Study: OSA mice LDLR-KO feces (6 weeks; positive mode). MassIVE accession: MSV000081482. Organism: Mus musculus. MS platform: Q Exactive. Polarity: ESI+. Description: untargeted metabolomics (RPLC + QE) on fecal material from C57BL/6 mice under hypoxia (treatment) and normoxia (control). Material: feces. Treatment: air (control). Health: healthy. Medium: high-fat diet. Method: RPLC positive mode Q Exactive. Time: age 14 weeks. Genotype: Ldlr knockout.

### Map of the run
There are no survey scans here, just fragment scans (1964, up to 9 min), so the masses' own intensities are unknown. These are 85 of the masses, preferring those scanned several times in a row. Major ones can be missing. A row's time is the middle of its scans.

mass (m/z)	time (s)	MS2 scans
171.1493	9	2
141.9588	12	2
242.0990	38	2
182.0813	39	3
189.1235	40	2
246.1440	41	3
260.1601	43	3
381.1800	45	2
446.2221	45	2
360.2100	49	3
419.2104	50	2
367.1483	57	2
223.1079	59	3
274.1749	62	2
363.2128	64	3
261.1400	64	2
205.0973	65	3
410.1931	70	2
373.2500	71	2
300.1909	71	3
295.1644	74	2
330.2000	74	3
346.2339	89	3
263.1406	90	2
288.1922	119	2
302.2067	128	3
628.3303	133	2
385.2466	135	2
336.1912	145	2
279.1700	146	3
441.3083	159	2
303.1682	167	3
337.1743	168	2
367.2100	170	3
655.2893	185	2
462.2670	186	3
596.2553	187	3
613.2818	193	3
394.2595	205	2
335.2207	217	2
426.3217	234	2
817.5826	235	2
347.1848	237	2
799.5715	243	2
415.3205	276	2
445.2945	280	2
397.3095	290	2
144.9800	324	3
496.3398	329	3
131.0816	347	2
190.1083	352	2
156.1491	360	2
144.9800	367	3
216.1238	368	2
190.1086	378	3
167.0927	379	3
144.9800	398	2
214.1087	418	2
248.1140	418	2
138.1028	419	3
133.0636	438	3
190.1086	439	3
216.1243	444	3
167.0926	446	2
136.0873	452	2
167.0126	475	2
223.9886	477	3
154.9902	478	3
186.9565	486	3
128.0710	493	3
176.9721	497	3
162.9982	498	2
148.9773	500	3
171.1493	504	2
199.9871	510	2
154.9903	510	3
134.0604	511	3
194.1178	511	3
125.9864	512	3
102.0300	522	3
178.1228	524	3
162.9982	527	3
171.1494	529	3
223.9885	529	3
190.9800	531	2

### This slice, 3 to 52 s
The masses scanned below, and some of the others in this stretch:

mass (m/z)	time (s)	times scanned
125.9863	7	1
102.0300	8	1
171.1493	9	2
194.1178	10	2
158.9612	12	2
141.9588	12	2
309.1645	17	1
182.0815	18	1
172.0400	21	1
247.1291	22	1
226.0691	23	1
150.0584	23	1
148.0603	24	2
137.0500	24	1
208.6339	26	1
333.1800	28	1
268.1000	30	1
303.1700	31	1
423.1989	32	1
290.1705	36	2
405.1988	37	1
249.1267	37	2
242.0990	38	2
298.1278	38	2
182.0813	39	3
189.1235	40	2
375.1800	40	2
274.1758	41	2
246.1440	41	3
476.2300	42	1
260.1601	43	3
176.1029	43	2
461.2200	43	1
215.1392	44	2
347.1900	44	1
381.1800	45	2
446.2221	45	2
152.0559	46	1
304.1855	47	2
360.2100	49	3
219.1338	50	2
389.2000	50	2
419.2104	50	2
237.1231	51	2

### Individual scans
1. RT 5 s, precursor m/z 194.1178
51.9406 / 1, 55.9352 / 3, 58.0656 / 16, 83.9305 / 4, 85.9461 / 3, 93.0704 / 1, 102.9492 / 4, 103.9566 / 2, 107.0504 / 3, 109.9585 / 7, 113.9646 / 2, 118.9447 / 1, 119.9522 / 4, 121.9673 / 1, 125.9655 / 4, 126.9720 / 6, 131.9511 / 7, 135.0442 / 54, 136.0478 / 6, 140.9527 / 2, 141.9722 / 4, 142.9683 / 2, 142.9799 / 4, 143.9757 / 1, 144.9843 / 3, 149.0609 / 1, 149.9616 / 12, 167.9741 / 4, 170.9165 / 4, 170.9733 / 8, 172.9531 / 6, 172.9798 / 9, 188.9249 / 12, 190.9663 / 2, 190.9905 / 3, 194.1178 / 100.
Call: Ion C11H16NO2+, likely [M+H]+ of C11H15NO2; structure open.

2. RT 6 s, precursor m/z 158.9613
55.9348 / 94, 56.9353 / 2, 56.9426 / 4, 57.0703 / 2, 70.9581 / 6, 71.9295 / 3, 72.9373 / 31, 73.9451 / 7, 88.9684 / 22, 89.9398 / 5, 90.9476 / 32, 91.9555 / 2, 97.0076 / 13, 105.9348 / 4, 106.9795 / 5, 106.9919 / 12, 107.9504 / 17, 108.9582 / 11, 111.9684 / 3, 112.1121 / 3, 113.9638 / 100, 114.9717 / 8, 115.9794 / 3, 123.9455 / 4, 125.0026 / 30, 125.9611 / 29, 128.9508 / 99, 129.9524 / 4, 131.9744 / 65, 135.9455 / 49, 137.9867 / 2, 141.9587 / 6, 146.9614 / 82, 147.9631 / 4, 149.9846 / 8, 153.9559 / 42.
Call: Likely inorganic or metal-containing ion. Estimated probability 0.80.

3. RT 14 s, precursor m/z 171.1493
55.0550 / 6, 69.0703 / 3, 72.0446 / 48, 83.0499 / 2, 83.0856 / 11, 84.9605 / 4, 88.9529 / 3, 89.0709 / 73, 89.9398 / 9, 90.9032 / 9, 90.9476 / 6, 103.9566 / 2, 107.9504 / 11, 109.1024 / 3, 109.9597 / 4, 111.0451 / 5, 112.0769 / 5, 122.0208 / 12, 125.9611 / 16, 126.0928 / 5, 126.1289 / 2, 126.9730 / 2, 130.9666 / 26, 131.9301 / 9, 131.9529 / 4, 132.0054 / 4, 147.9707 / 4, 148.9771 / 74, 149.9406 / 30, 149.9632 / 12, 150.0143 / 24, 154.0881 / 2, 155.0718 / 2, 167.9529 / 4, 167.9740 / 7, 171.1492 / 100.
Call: Ion formula probably C9H19N2O+. This scan alone may not settle the call.

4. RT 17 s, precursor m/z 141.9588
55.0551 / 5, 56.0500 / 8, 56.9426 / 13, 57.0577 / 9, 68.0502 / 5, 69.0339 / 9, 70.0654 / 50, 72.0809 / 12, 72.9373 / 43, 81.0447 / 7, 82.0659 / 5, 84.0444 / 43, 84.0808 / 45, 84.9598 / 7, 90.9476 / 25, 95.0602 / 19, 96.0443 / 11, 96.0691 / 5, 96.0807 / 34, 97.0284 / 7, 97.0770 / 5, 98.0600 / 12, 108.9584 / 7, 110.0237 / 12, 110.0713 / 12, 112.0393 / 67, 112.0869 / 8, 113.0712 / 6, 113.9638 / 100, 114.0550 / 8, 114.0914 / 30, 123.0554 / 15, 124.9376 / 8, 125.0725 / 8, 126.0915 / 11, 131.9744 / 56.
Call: Reads as iron adduct ion (FeC3H4NO2+). Estimated probability 0.97.

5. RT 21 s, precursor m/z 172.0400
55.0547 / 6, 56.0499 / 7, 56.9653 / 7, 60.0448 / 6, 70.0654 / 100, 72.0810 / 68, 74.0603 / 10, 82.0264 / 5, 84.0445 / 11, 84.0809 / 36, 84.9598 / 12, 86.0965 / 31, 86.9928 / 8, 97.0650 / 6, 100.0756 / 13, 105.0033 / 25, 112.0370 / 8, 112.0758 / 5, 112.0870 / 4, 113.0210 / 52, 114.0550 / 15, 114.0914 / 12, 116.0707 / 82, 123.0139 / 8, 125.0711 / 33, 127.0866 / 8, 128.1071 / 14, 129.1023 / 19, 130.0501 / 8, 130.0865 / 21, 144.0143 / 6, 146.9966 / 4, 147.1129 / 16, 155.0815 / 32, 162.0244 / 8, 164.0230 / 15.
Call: Formula: undetermined. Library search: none.

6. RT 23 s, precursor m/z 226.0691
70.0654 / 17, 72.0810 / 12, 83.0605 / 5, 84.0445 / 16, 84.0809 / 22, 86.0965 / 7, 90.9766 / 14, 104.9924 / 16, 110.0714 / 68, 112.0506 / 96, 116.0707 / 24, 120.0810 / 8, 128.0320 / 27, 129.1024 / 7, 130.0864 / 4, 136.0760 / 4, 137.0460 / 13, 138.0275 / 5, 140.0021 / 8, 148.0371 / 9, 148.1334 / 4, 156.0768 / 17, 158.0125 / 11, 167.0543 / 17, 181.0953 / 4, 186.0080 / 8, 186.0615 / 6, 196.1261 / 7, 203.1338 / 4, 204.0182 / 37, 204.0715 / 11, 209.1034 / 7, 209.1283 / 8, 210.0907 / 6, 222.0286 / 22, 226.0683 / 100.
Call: Ion formula probably C8H13NNaO5+. Another ion of the same compound would help confirm this. Estimated probability 0.77.
Fragment ions:
226.0683 = precursor
148.0371 = C6H7NNaO2+ (C2H6O3 lost)
130.0864 = C6H12NO2+ (C2HNaO3 lost)
128.0320 = C3H7NNaO3+ (C5H6O2 lost)
116.0707 = C5H10NO2+
86.0965 = C5H12N+
84.0809 = C5H10N+
84.0445 = C4H6NO+
72.0810 = C4H10N+
70.0654 = C4H8N+

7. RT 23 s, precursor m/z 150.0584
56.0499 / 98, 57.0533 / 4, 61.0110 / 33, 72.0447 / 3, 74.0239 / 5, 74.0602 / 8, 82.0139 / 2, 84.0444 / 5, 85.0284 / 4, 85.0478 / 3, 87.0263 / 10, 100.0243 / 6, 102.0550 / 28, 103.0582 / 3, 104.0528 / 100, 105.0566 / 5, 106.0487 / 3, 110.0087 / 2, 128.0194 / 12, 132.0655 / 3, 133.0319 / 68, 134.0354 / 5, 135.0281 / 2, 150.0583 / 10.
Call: C5H11NO2S, seen as [M+H]+. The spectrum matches Methionine, CSCCC(N)C(=O)O (MSI level 2). Class: Carboxylic acids and derivatives.
Fragment ions:
150.0583 = precursor
133.0319 = C5H9O2S+ (NH3 lost)
104.0528 = C4H10NS+ (CH2O2 lost)
102.0550 = C4H8NO2+ (CH4S lost)
87.0263 = C4H7S+ (CH5NO2 lost)
85.0284 = C4H5O2+
84.0444 = C4H6NO+
74.0602 = C3H8NO+ (C2H4OS lost)
74.0239 = C2H4NO2+ (C3H8S lost)
61.0110 = C2H5S+ (C3H7NO2 lost)
56.0499 = C3H6N+ (C2H6O2S lost)

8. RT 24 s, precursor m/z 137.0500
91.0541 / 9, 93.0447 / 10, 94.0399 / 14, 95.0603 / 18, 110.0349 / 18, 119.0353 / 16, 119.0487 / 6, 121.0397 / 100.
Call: Formula: undetermined. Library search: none.

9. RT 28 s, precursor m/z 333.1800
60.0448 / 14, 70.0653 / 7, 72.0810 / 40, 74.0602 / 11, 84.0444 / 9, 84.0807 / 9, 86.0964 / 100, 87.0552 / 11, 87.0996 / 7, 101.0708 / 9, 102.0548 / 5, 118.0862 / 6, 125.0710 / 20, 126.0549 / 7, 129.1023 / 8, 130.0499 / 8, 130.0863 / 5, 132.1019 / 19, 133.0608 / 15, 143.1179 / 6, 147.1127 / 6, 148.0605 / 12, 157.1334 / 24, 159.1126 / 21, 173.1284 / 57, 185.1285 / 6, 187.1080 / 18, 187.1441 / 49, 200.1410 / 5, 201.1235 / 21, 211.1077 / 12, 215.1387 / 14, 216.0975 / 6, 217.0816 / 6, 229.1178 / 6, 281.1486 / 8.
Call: Low-mass fragments fit 130.0499 C5H8NO3+, 118.0862 C5H12NO2+, 102.0548 C4H8NO2+, 101.0708 C4H9N2O+, 87.0552 C3H7N2O+, 86.0964 C5H12N+, 84.0807 C5H10N+, 84.0444 C4H6NO+, 74.0602 C3H8NO+, 72.0810 C4H10N+, 70.0653 C4H8N+, 60.0448 C2H6NO+. Commonly read as 86.0964 (leucine or isoleucine immonium), though other structures fit. Candidate ion formulas, none certain: C18H25N2O4+ 0.31. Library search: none.

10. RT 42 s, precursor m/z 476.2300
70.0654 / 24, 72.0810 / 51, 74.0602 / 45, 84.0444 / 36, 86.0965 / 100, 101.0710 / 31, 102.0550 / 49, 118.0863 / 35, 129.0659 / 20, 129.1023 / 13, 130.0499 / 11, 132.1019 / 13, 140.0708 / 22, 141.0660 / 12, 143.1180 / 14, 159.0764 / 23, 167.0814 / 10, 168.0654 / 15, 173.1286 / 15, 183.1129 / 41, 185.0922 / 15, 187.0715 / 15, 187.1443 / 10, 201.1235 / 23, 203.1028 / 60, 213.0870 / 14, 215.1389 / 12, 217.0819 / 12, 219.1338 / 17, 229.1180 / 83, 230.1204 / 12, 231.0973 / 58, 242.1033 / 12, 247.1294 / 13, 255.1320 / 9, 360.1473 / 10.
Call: Low-mass fragments fit 130.0499 C5H8NO3+, 118.0863 C5H12NO2+, 102.0550 C4H8NO2+, 101.0710 C4H9N2O+, 86.0965 C5H12N+, 84.0444 C4H6NO+, 74.0602 C3H8NO+, 72.0810 C4H10N+, 70.0654 C4H8N+. Commonly read as 86.0965 (leucine or isoleucine immonium), 84.0444 (glutamate or glutamine fragment), 70.0654 (proline immonium), though other structures fit. Formula: undetermined. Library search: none.

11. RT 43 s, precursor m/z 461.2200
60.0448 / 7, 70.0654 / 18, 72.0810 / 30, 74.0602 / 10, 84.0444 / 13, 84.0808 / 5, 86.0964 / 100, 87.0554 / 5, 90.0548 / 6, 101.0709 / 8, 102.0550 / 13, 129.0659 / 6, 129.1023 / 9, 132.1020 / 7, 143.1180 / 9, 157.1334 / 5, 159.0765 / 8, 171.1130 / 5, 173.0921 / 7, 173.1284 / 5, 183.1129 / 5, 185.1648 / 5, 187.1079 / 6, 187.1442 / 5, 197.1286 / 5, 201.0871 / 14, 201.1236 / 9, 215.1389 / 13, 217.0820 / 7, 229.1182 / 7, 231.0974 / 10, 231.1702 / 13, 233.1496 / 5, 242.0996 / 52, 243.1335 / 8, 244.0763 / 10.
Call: Low-mass fragments fit 102.0550 C4H8NO2+, 101.0709 C4H9N2O+, 90.0548 C3H8NO2+, 87.0554 C3H7N2O+, 86.0964 C5H12N+, 84.0808 C5H10N+, 84.0444 C4H6NO+, 74.0602 C3H8NO+, 72.0810 C4H10N+, 70.0654 C4H8N+, 60.0448 C2H6NO+. Commonly read as 86.0964 (leucine or isoleucine immonium), 70.0654 (proline immonium), though other structures fit. Formula: undetermined. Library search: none.

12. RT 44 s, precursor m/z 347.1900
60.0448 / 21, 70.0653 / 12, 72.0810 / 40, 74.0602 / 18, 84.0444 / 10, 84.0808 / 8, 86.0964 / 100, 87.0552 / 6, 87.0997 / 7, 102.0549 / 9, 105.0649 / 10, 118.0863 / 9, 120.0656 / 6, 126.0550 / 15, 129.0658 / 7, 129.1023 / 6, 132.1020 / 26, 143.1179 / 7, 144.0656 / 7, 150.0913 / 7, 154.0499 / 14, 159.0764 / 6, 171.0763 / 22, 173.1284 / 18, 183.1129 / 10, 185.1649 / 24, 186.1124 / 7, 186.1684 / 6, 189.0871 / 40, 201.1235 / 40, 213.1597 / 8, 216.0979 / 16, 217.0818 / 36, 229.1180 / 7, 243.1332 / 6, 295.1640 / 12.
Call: Ion C14H27N4O6+, likely [M+H]+ of C14H26N4O6; structure open. Estimated probability 0.87.
Fragment ions:
243.1332 = C11H19N2O4+
229.1180 = C10H17N2O4+
217.0818 = C8H13N2O5+
216.0979 = C8H14N3O4+
213.1597 = C11H21N2O2+
201.1235 = C9H17N2O3+
189.0871 = C7H13N2O4+
186.1124 = C9H16NO3+
185.1649 = C10H21N2O+
183.1129 = C9H15N2O2+
173.1284 = C8H17N2O2+
171.0763 = C7H11N2O3+
159.0764 = C6H11N2O3+
154.0499 = C7H8NO3+
150.0913 = C9H12NO+
144.0656 = C6H10NO3+
143.1179 = C7H15N2O+
132.1020 = C6H14NO2+
129.1023 = C6H13N2O+
129.0658 = C5H9N2O2+
126.0550 = C6H8NO2+
120.0656 = C4H10NO3+
118.0863 = C5H12NO2+
105.0649 = C3H9N2O2+
102.0549 = C4H8NO2+
87.0552 = C3H7N2O+
86.0964 = C5H12N+
84.0808 = C5H10N+
84.0444 = C4H6NO+
74.0602 = C3H8NO+
72.0810 = C4H10N+
70.0653 = C4H8N+
60.0448 = C2H6NO+

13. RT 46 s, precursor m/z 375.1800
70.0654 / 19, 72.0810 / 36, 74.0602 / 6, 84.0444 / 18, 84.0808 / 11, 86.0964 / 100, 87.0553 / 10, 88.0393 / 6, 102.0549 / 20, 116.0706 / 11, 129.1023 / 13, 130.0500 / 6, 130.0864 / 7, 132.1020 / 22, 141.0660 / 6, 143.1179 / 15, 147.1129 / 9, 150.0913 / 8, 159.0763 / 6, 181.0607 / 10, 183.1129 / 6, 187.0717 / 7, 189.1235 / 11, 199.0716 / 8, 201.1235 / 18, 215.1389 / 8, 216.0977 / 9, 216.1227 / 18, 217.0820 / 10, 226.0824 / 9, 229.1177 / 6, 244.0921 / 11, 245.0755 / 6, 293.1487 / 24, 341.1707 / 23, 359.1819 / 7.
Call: Low-mass fragments fit 130.0500 C5H8NO3+, 116.0706 C5H10NO2+, 102.0549 C4H8NO2+, 88.0393 C3H6NO2+, 87.0553 C3H7N2O+, 86.0964 C5H12N+, 84.0808 C5H10N+, 84.0444 C4H6NO+, 74.0602 C3H8NO+, 72.0810 C4H10N+, 70.0654 C4H8N+. Commonly read as 86.0964 (leucine or isoleucine immonium), 84.0444 (glutamate or glutamine fragment), 70.0654 (proline immonium), though other structures fit. Formula: undetermined. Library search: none.

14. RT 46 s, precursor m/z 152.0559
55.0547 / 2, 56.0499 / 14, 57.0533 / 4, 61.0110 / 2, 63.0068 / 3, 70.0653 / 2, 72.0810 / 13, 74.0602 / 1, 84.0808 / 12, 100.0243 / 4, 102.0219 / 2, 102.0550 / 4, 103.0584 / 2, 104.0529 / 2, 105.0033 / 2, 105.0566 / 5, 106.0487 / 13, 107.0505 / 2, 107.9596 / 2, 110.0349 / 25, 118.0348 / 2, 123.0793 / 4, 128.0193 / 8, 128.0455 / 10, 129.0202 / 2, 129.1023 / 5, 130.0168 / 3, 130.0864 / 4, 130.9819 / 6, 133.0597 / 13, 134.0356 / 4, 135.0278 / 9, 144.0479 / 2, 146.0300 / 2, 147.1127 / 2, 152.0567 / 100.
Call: Composition C5H6N5O+; not identified further.

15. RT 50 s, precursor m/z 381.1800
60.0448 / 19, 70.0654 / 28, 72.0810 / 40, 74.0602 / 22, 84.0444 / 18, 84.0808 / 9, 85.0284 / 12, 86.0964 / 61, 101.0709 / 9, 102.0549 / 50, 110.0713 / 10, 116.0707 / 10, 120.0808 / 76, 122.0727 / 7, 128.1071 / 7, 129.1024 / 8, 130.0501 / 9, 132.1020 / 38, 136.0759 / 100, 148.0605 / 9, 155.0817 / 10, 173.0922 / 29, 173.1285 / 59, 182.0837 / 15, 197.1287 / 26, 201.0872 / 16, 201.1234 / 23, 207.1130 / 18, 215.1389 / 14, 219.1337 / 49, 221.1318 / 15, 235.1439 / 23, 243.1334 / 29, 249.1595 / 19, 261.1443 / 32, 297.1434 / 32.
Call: Low-mass fragments fit 130.0501 C5H8NO3+, 120.0808 C8H10N+, 116.0707 C5H10NO2+, 102.0549 C4H8NO2+, 101.0709 C4H9N2O+, 86.0964 C5H12N+, 85.0284 C4H5O2+, 84.0808 C5H10N+, 84.0444 C4H6NO+, 74.0602 C3H8NO+, 72.0810 C4H10N+, 70.0654 C4H8N+, 60.0448 C2H6NO+. Commonly read as 120.0808 (phenylalanine immonium), 86.0964 (leucine or isoleucine immonium), 84.0444 (glutamate or glutamine fragment), though other structures fit. Formula: undetermined. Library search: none.

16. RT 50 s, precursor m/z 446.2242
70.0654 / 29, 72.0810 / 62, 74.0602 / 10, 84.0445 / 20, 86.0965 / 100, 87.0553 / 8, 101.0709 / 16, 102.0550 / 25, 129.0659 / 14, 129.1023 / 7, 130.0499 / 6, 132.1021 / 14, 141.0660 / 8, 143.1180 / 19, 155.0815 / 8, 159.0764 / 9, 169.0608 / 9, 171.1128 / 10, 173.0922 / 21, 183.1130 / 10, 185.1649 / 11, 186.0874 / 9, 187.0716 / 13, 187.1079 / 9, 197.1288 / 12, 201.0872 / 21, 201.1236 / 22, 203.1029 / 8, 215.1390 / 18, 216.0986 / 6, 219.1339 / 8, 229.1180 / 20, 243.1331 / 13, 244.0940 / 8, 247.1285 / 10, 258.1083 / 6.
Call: Low-mass fragments fit 130.0499 C5H8NO3+, 102.0550 C4H8NO2+, 101.0709 C4H9N2O+, 87.0553 C3H7N2O+, 86.0965 C5H12N+, 84.0445 C4H6NO+, 74.0602 C3H8NO+, 72.0810 C4H10N+, 70.0654 C4H8N+. Commonly read as 86.0965 (leucine or isoleucine immonium), 84.0445 (glutamate or glutamine fragment), 70.0654 (proline immonium), though other structures fit. Formula: undetermined. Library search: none.

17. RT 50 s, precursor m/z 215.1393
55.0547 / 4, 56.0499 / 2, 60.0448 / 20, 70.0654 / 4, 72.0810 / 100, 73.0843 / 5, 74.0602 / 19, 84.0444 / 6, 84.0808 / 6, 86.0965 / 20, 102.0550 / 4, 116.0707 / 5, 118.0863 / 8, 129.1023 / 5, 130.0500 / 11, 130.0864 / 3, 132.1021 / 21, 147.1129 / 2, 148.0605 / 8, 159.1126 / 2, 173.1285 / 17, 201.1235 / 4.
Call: Ion C10H19N2O3+, likely [M+H]+ of C10H18N2O3; structure open. Estimated probability 0.82.
Fragment ions:
173.1285 = C8H17N2O2+ (C2H2O lost)
132.1021 = C6H14NO2+ (C4H5NO lost)
130.0500 = C5H8NO3+ (C5H11N lost)
129.1023 = C6H13N2O+ (C4H6O2 lost)
118.0863 = C5H12NO2+ (C5H7NO lost)
116.0707 = C5H10NO2+ (C5H9NO lost)
86.0965 = C5H12N+
84.0808 = C5H10N+
84.0444 = C4H6NO+
74.0602 = C3H8NO+
72.0810 = C4H10N+
60.0448 = C2H6NO+
55.0547 = C4H7+

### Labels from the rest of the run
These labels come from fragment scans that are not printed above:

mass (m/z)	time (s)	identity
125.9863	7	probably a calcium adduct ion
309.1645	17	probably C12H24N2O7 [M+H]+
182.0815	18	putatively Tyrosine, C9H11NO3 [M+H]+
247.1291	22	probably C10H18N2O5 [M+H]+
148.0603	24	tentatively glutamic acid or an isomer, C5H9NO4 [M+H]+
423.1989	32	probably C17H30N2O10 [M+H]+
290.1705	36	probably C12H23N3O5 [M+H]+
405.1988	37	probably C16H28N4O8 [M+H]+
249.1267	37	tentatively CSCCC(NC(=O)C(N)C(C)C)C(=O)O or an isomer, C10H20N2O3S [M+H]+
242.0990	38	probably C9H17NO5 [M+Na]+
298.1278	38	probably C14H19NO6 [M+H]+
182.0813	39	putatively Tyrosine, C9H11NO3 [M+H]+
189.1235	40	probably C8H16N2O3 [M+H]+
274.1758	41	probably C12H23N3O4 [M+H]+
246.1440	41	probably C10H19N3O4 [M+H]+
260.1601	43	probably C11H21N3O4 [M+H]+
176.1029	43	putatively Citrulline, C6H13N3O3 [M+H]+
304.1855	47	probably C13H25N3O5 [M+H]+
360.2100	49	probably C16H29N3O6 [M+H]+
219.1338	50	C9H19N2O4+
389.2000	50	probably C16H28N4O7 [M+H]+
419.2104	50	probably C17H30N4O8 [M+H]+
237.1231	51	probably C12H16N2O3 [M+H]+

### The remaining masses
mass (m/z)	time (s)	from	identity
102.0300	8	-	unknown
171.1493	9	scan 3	tentatively C9H19N2O+
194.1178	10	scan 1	probably C11H15NO2 [M+H]+
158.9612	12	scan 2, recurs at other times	probably an inorganic or metal-containing ion (perhaps background, or a peak's tail)
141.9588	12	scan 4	probably an iron adduct ion
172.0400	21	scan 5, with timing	probably [M+Na]+ of the molecule that gives 150.0584 (putatively Methionine)
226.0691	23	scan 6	tentatively C8H13NNaO5+
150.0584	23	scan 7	putatively Methionine, C5H11NO2S [M+H]+
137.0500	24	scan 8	unknown
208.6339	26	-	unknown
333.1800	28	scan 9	unknown
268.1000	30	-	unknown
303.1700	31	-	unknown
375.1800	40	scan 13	unknown
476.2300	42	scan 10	unknown
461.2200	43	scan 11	unknown
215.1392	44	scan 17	probably C10H18N2O3 [M+H]+
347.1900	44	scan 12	probably C14H26N4O6 [M+H]+
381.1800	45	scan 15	unknown
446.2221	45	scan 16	unknown
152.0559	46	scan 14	probably C5H6N5O+

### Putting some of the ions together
- At 23 s, 2 masses probably come from one molecule, putatively Methionine (C5H11NO2S): 150.0584 [M+H]+ and 172.0400 [M+Na]+.